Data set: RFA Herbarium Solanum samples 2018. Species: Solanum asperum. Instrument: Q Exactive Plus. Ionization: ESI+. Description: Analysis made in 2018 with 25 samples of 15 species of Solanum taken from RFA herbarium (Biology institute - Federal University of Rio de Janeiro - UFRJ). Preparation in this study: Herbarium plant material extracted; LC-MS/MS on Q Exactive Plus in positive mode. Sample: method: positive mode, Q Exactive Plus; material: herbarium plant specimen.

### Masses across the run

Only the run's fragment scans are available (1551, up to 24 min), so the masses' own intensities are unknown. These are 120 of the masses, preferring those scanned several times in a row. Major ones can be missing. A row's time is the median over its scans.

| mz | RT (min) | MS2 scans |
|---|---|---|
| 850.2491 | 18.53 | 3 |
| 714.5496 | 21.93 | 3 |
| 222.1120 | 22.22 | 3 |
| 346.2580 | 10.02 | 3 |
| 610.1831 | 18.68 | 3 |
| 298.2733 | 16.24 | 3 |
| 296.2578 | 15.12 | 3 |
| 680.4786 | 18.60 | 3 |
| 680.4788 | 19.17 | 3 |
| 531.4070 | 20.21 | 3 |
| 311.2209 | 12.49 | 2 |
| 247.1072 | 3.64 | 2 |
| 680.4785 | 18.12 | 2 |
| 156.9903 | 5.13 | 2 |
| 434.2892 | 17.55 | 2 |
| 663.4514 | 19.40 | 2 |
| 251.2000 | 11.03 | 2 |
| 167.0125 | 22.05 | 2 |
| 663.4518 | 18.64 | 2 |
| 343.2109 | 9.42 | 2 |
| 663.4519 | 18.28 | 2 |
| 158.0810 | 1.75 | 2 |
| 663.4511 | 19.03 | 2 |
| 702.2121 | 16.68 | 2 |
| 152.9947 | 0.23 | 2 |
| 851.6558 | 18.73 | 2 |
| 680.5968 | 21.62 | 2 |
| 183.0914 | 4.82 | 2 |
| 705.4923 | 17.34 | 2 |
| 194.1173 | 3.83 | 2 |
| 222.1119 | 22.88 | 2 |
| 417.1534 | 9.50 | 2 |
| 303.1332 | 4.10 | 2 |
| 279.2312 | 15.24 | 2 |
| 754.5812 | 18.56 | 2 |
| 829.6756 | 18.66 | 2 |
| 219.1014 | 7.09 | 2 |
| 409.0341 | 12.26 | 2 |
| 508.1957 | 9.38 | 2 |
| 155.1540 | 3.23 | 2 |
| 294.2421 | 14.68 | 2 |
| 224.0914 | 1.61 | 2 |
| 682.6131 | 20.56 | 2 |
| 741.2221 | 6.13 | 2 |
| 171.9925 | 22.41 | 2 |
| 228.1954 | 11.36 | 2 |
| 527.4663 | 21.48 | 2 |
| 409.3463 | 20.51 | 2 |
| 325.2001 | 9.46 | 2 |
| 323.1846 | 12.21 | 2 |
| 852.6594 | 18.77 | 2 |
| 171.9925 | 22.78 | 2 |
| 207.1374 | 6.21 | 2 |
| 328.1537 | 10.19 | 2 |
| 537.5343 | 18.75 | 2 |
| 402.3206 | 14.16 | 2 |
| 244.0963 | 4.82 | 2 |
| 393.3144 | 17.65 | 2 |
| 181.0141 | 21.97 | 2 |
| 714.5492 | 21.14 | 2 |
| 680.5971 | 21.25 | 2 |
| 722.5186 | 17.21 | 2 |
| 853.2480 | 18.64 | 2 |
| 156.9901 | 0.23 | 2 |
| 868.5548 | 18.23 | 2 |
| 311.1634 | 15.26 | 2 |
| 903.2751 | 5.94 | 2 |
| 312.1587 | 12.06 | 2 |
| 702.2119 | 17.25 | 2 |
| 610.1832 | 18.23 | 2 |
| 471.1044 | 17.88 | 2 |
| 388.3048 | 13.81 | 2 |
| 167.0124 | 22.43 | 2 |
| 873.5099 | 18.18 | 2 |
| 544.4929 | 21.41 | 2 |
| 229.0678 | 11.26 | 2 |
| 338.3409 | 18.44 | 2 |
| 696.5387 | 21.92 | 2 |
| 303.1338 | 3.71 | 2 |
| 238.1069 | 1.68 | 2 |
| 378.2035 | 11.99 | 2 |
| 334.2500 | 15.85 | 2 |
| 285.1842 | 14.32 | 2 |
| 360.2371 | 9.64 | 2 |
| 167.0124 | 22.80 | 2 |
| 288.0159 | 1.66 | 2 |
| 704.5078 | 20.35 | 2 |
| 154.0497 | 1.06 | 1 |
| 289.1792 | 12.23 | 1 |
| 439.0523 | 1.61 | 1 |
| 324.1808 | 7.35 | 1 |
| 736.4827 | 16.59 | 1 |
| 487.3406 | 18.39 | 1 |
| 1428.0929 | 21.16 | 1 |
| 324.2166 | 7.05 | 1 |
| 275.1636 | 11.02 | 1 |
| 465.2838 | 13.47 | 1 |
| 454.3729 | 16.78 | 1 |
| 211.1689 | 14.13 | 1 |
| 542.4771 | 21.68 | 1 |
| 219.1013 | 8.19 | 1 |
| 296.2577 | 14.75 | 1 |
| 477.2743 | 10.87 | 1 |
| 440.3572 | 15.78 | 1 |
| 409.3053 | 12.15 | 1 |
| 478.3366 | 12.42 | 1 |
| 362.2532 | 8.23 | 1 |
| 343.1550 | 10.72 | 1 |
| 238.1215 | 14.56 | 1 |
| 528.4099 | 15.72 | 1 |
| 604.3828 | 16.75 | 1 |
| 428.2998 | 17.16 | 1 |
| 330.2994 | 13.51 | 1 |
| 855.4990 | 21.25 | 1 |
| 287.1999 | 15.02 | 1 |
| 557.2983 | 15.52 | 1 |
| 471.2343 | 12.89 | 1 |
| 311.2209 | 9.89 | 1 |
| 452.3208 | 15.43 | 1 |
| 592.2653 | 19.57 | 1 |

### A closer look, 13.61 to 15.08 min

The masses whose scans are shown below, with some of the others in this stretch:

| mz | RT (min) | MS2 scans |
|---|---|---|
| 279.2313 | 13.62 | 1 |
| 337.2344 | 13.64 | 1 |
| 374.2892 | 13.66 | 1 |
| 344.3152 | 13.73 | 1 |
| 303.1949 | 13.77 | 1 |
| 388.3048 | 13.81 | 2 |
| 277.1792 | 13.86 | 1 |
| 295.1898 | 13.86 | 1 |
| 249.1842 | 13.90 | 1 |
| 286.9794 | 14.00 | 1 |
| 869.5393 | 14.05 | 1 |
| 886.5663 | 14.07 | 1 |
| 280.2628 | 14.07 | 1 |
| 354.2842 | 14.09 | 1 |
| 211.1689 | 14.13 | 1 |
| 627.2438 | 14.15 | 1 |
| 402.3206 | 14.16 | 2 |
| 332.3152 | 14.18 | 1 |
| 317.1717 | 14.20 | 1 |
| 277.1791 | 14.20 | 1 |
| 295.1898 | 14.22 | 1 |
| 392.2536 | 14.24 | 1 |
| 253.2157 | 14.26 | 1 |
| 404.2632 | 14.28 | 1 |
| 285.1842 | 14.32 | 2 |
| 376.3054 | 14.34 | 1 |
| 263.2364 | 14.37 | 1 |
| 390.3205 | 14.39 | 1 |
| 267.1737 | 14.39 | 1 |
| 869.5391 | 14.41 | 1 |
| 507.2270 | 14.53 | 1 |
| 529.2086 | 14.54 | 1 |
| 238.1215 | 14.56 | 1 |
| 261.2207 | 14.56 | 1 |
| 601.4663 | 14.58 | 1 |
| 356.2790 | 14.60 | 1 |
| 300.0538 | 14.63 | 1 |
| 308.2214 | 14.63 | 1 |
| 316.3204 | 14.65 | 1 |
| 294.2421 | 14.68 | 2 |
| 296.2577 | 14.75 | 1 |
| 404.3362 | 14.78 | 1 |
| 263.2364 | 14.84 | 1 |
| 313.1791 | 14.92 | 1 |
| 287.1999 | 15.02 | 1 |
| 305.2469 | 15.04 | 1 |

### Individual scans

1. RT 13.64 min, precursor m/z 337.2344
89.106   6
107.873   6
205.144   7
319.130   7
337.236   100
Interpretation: Composition C18H34NaO4+; not identified further. Another ion of the same compound would help confirm this.

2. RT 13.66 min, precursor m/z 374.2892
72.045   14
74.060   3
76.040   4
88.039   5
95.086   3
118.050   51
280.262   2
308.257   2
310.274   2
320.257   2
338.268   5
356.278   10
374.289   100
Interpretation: Likely formula C20H39NO5 ([M+H]+, ion C20H40NO5+).
Peak formulas, by exact mass: 72.045: C3H6NO+ | 74.060: C3H8NO+ | 76.040: C2H6NO2+ | 88.039: C3H6NO2+ | 95.086: C7H11+ | 118.050: C4H8NO3+ | 310.274: C19H36NO2+ | 320.257: C20H34NO2+ | 338.268: C20H36NO3+ | 356.278: C20H38NO4+ | 374.289: precursor

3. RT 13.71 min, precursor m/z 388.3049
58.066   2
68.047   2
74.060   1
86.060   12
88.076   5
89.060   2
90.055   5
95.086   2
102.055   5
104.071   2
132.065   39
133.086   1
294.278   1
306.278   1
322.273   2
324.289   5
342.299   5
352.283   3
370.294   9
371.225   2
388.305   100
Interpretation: Likely formula C21H41NO5 ([M+H]+, ion C21H42NO5+).
Peak formulas, by exact mass: 58.066: C3H8N+ | 86.060: C4H8NO+ | 88.076: C4H10NO+ | 90.055: C3H8NO2+ | 95.086: C7H11+ | 102.055: C4H8NO2+ | 104.071: C4H10NO2+ | 132.065: C5H10NO3+ | 322.273: C20H36NO2+ | 324.289: C20H38NO2+ | 342.299: C20H40NO3+ | 352.283: C21H38NO3+ | 370.294: C21H40NO4+ | 388.305: precursor

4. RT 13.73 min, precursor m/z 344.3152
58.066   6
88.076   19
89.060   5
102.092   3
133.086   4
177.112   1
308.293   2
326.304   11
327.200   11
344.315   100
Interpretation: Composition C20H42NO3+; not identified further.
Peak formulas, by exact mass: 58.066: C3H8N+ | 88.076: C4H10NO+ | 102.092: C5H12NO+ | 326.304: C20H40NO2+ | 344.315: precursor

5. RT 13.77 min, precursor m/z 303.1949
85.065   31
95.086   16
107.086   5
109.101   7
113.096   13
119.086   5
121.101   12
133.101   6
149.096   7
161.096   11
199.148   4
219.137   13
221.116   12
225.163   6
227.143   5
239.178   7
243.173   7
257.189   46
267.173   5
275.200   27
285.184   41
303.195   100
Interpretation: Composition C19H27O3+; not identified further.
Peak formulas, by exact mass: 85.065: C5H9O+ | 95.086: C7H11+ | 107.086: C8H11+ | 109.101: C8H13+ | 113.096: C7H13O+ | 119.086: C9H11+ | 121.101: C9H13+ | 133.101: C10H13+ | 149.096: C10H13O+ | 161.096: C11H13O+ | 199.148: C15H19+ | 219.137: C14H19O2+ | 221.116: C13H17O3+ | 225.163: C17H21+ | 227.143: C16H19O+ | 243.173: C17H23O+ | 257.189: C18H25O+ | 267.173: C19H23O+ | 275.200: C18H27O2+ | 285.184: C19H25O2+ | 303.195: precursor

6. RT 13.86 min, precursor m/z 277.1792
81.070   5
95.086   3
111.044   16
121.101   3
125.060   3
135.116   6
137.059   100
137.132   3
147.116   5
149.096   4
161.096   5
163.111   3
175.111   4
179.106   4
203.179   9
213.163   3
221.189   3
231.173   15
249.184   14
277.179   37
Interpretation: Composition C17H25O3+; not identified further.
Peak formulas, by exact mass: 81.070: C6H9+ | 111.044: C6H7O2+ | 135.116: C10H15+ | 137.059: C8H9O2+ | 147.116: C11H15+ | 161.096: C11H13O+ | 175.111: C12H15O+ | 203.179: C15H23+ | 231.173: C16H23O+ | 249.184: C16H25O2+ | 277.179: precursor

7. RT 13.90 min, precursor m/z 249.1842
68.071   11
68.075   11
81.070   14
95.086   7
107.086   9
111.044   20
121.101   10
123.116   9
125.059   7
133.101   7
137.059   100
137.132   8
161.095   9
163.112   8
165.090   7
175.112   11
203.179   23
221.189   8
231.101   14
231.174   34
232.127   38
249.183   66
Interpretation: Mass differences fit H2O to 231.174, CH2O2 to 203.179. By mass alone: 163.112 C11H15O+, 137.132 C10H17+, 133.101 C10H13+, 125.059 C7H9O2+, 123.116 C9H15+, 121.101 C9H13+, 111.044 C6H7O2+, 107.086 C8H11+, 81.070 C6H9+. Formula: undetermined. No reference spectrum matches.

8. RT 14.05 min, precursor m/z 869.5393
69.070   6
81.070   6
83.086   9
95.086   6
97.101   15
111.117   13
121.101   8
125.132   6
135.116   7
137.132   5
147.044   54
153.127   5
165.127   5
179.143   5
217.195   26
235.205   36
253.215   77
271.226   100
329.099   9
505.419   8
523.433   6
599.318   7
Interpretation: Ion formula probably C50H77O12+.
Peak formulas, by exact mass: 69.070: C5H9+ | 81.070: C6H9+ | 83.086: C6H11+ | 95.086: C7H11+ | 97.101: C7H13+ | 111.117: C8H15+ | 121.101: C9H13+ | 125.132: C9H17+ | 135.116: C10H15+ | 137.132: C10H17+ | 147.044: C9H7O2+ | 153.127: C10H17O+ | 165.127: C11H17O+ | 179.143: C12H19O+ | 217.195: C16H25+ | 235.205: C16H27O+ | 253.215: C16H29O2+ | 271.226: C16H31O3+

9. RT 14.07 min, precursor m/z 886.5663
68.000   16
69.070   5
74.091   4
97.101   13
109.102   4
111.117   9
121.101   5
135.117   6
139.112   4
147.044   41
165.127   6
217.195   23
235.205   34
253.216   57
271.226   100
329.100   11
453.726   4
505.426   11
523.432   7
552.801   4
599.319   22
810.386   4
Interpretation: By mass alone: 165.127 C11H17O+, 135.117 C10H15+, 121.101 C9H13+, 111.117 C8H15+, 97.101 C7H13+. Formula: undetermined. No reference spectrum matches.

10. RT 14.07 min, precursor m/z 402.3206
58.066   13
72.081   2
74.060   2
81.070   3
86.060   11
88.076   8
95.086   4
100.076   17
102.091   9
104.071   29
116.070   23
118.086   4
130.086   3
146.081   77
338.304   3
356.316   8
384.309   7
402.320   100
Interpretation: Composition C22H44NO5+; not identified further.
Peak formulas, by exact mass: 58.066: C3H8N+ | 86.060: C4H8NO+ | 88.076: C4H10NO+ | 95.086: C7H11+ | 100.076: C5H10NO+ | 102.091: C5H12NO+ | 104.071: C4H10NO2+ | 116.070: C5H10NO2+ | 118.086: C5H12NO2+ | 146.081: C6H12NO3+ | 356.316: C21H42NO3+ | 402.320: precursor

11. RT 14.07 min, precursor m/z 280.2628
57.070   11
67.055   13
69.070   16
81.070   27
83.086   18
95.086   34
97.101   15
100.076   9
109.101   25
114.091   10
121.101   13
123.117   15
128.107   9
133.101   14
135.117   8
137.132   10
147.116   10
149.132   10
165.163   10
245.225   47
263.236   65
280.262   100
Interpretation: A weak lead: FA 18:2 amide, C18H33NO, [M+H]+.
Peak formulas, by exact mass: 57.070: C4H9+ | 67.055: C5H7+ | 69.070: C5H9+ | 81.070: C6H9+ | 83.086: C6H11+ | 95.086: C7H11+ | 97.101: C7H13+ | 100.076: C5H10NO+ | 109.101: C8H13+ | 114.091: C6H12NO+ | 121.101: C9H13+ | 123.117: C9H15+ | 128.107: C7H14NO+ | 133.101: C10H13+ | 135.117: C10H15+ | 137.132: C10H17+ | 147.116: C11H15+ | 149.132: C11H17+ | 165.163: C12H21+ | 245.225: C18H29+ | 263.236: C18H31O+ | 280.262: precursor

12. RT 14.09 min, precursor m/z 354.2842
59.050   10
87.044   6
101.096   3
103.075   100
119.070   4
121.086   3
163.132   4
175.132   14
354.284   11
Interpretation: Likely formula C17H36O6 ([M+NH4]+, ion C17H40NO6+).
Possible structures for C17H36O6 [M+NH4]+ (probability): CCCCOCCOCCOCOCCOCCOCCCC 0.42 | something else 0.58
Peak formulas, by exact mass: 59.050: C3H7O+ | 87.044: C4H7O2+ | 103.075: C5H11O2+ | 119.070: C5H11O3+ | 163.132: C8H19O3+ | 175.132: C9H19O3+ | 354.284: precursor

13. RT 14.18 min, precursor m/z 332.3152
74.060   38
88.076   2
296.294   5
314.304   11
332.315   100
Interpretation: Likely formula C19H41NO3 ([M+H]+, ion C19H42NO3+).
Possible structures for C19H41NO3 [M+H]+ (probability): 2-(methylamino)octadecane-1,3,4-triol, CCCCCCCCCCCCCCC(O)C(O)C(CO)NC 0.16 | something else 0.84
Peak formulas, by exact mass: 74.060: C3H8NO+ | 88.076: C4H10NO+ | 296.294: C19H38NO+ | 314.304: C19H40NO2+ | 332.315: precursor

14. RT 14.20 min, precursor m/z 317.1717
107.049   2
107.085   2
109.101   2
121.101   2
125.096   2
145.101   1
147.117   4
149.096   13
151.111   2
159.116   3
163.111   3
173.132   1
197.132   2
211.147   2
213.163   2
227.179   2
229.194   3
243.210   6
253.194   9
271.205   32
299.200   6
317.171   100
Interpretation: Composition C17H26NaO4+; not identified further. Another ion of the same compound would help confirm this.

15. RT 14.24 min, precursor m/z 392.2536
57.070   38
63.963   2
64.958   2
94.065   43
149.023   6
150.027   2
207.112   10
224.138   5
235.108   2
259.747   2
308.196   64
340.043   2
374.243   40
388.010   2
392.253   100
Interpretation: Likely formula C21H33N3O4 ([M+H]+, ion C21H34N3O4+).
Possible structures for C21H33N3O4 [M+H]+ (probability): CC(C)(C)C(=O)Nc1cc(NC(=O)C(C)(C)C)c(O)c(NC(=O)C(C)(C)C)c1 (in silico) 0.19 | something else 0.81
Peak formulas, by exact mass: 57.070: C4H9+ | 94.065: C6H8N+ | 149.023: C8H5O3+ | 207.112: C11H15N2O2+ | 224.138: C11H18N3O2+ | 308.196: C16H26N3O3+ | 374.243: C21H32N3O3+ | 392.253: precursor

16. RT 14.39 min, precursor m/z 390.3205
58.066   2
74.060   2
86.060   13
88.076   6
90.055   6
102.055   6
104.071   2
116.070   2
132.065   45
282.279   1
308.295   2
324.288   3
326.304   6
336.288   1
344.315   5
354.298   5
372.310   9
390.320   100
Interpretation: Likely formula C21H43NO5 ([M+H]+, ion C21H44NO5+).
Possible structures for C21H43NO5 [M+H]+ (probability): CCCCCCCCCCCCCCC(O)C(O)C(CO)NC(C)C(=O)O (in silico) 0.18 | something else 0.82
Peak formulas, by exact mass: 58.066: C3H8N+ | 86.060: C4H8NO+ | 88.076: C4H10NO+ | 90.055: C3H8NO2+ | 102.055: C4H8NO2+ | 104.071: C4H10NO2+ | 132.065: C5H10NO3+ | 308.295: C20H38NO+ | 326.304: C20H40NO2+ | 344.315: C20H42NO3+ | 372.310: C21H42NO4+ | 390.320: precursor

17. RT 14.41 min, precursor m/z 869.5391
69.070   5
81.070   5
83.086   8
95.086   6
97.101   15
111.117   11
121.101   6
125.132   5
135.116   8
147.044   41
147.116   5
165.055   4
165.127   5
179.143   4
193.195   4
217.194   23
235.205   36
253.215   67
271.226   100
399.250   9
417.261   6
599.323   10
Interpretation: Ion formula probably C50H77O12+.
Peak formulas, by exact mass: 69.070: C5H9+ | 81.070: C6H9+ | 83.086: C6H11+ | 95.086: C7H11+ | 97.101: C7H13+ | 111.117: C8H15+ | 121.101: C9H13+ | 125.132: C9H17+ | 135.116: C10H15+ | 147.044: C9H7O2+ | 147.116: C11H15+ | 165.055: C9H9O3+ | 165.127: C11H17O+ | 217.194: C16H25+ | 235.205: C16H27O+ | 253.215: C16H29O2+ | 271.226: C16H31O3+

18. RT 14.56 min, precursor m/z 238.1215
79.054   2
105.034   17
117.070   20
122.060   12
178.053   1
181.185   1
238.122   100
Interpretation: Tentatively N-(2,3-dihydro-1H-inden-2-yl)benzamide, O=C(NC1Cc2ccccc2C1)c1ccccc1 (C16H15NO, [M+H]+).
Possible structures for C16H15NO [M+H]+ (probability): N-(2,3-dihydro-1H-inden-2-yl)benzamide, O=C(NC1Cc2ccccc2C1)c1ccccc1 0.68 | something else 0.32
Peak formulas, by exact mass: 79.054: C6H7+ | 105.034: C7H5O+ | 117.070: C9H9+ | 122.060: C7H8NO+ | 238.122: precursor

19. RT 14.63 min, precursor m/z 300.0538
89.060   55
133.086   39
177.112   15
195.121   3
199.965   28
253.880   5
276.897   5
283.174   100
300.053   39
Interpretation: By mass alone: 89.060 C4H9O2+. Formula: undetermined. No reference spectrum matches.

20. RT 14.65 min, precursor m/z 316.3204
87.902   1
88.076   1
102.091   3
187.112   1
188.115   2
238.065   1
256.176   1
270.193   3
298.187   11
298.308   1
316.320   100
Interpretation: Ion formula probably C19H42NO2+.

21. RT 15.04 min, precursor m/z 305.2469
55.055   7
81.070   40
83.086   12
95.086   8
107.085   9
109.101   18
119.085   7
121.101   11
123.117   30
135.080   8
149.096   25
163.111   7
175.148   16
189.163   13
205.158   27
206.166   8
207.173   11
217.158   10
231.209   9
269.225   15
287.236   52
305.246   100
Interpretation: Composition C20H33O2+; not identified further.
Possible structures for C20H32O2 [M+H]+ (probability): C=CC(C)(O)CCC1=C(C)CC(=O)C2C(C)(C)CCCC12C 0.39 | C=CC(C)(O)CCC1(C)C2=C(C(=O)CC1C)C(C)(C)CCC2 0.04 | something else 0.57
Peak formulas, by exact mass: 55.055: C4H7+ | 81.070: C6H9+ | 83.086: C6H11+ | 95.086: C7H11+ | 107.085: C8H11+ | 109.101: C8H13+ | 119.085: C9H11+ | 121.101: C9H13+ | 123.117: C9H15+ | 135.080: C9H11O+ | 149.096: C10H13O+ | 163.111: C11H15O+ | 175.148: C13H19+ | 189.163: C14H21+ | 205.158: C14H21O+ | 206.166: C14H22O+• | 217.158: C15H21O+ | 231.209: C17H27+ | 269.225: C20H29+ | 287.236: C20H31O+ | 305.246: precursor

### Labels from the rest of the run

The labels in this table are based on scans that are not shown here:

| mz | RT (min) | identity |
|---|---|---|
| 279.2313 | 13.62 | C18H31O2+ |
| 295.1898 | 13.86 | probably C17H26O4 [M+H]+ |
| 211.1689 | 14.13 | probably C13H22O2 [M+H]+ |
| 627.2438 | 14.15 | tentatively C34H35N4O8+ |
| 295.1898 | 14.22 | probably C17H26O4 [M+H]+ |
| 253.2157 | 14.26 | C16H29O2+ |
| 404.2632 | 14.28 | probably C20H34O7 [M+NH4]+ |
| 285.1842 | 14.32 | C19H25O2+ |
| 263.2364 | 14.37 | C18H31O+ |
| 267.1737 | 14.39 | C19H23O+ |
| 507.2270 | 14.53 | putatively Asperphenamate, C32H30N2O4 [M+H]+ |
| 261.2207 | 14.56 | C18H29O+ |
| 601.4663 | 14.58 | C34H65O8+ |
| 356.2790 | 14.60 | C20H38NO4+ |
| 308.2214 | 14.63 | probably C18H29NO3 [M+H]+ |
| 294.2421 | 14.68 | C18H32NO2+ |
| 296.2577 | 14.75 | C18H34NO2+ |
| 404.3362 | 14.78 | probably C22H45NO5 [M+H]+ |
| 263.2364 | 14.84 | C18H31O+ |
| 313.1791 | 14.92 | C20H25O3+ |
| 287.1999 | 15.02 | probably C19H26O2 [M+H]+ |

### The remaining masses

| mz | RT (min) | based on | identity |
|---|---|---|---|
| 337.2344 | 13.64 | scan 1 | probably C18H34NaO4+ |
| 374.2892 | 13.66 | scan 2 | probably C20H39NO5 [M+H]+ |
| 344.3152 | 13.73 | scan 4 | C20H42NO3+ |
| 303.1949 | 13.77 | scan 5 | C19H27O3+ |
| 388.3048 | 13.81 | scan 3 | probably C21H41NO5 [M+H]+ |
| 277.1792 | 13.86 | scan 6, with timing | probably [M+H-H2O]+ of the molecule that gives 295.1898 (C17H26O4) |
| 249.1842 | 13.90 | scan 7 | no label |
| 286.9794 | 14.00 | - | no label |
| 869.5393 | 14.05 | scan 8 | tentatively C50H77O12+ |
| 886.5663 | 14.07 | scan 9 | no label |
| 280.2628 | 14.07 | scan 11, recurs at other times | tentatively FA 18:2 amide, C18H33NO [M+H]+ (perhaps background, or a peak's tail) |
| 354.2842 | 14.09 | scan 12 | probably C17H36O6 [M+NH4]+ |
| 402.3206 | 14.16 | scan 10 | C22H44NO5+ |
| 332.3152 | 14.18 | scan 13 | probably C19H41NO3 [M+H]+ |
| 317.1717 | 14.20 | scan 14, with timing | probably [M+Na]+ of the molecule that gives 295.1898 (C17H26O4) |
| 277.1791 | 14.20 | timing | probably [M+H-H2O]+ of the molecule that gives 295.1898 (C17H26O4) |
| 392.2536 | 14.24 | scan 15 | probably C21H33N3O4 [M+H]+ |
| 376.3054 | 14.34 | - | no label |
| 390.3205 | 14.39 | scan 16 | probably C21H43NO5 [M+H]+ |
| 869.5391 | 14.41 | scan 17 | tentatively C50H77O12+ |
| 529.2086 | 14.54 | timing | probably [M+Na]+ of the molecule that gives 507.2270 (putatively Asperphenamate) |
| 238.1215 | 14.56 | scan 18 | tentatively N-(2,3-dihydro-1H-inden-2-yl)benzamide, C16H15NO [M+H]+ |
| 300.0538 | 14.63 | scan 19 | no label |
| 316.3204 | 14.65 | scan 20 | tentatively C19H42NO2+ |
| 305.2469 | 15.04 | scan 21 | C20H33O2+ |

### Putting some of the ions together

- At 13.86 min, 2 masses probably come from one molecule, C17H26O4: 295.1898 [M+H]+ and 277.1792 [M+H-H2O]+.
- At 14.22 min, 3 masses probably come from one molecule, C17H26O4: 295.1898 [M+H]+, 317.1717 [M+Na]+ and 277.1791 [M+H-H2O]+.
- At 14.53 min, 2 masses probably come from one molecule, putatively Asperphenamate (C32H30N2O4): 507.2270 [M+H]+ and 529.2086 [M+Na]+.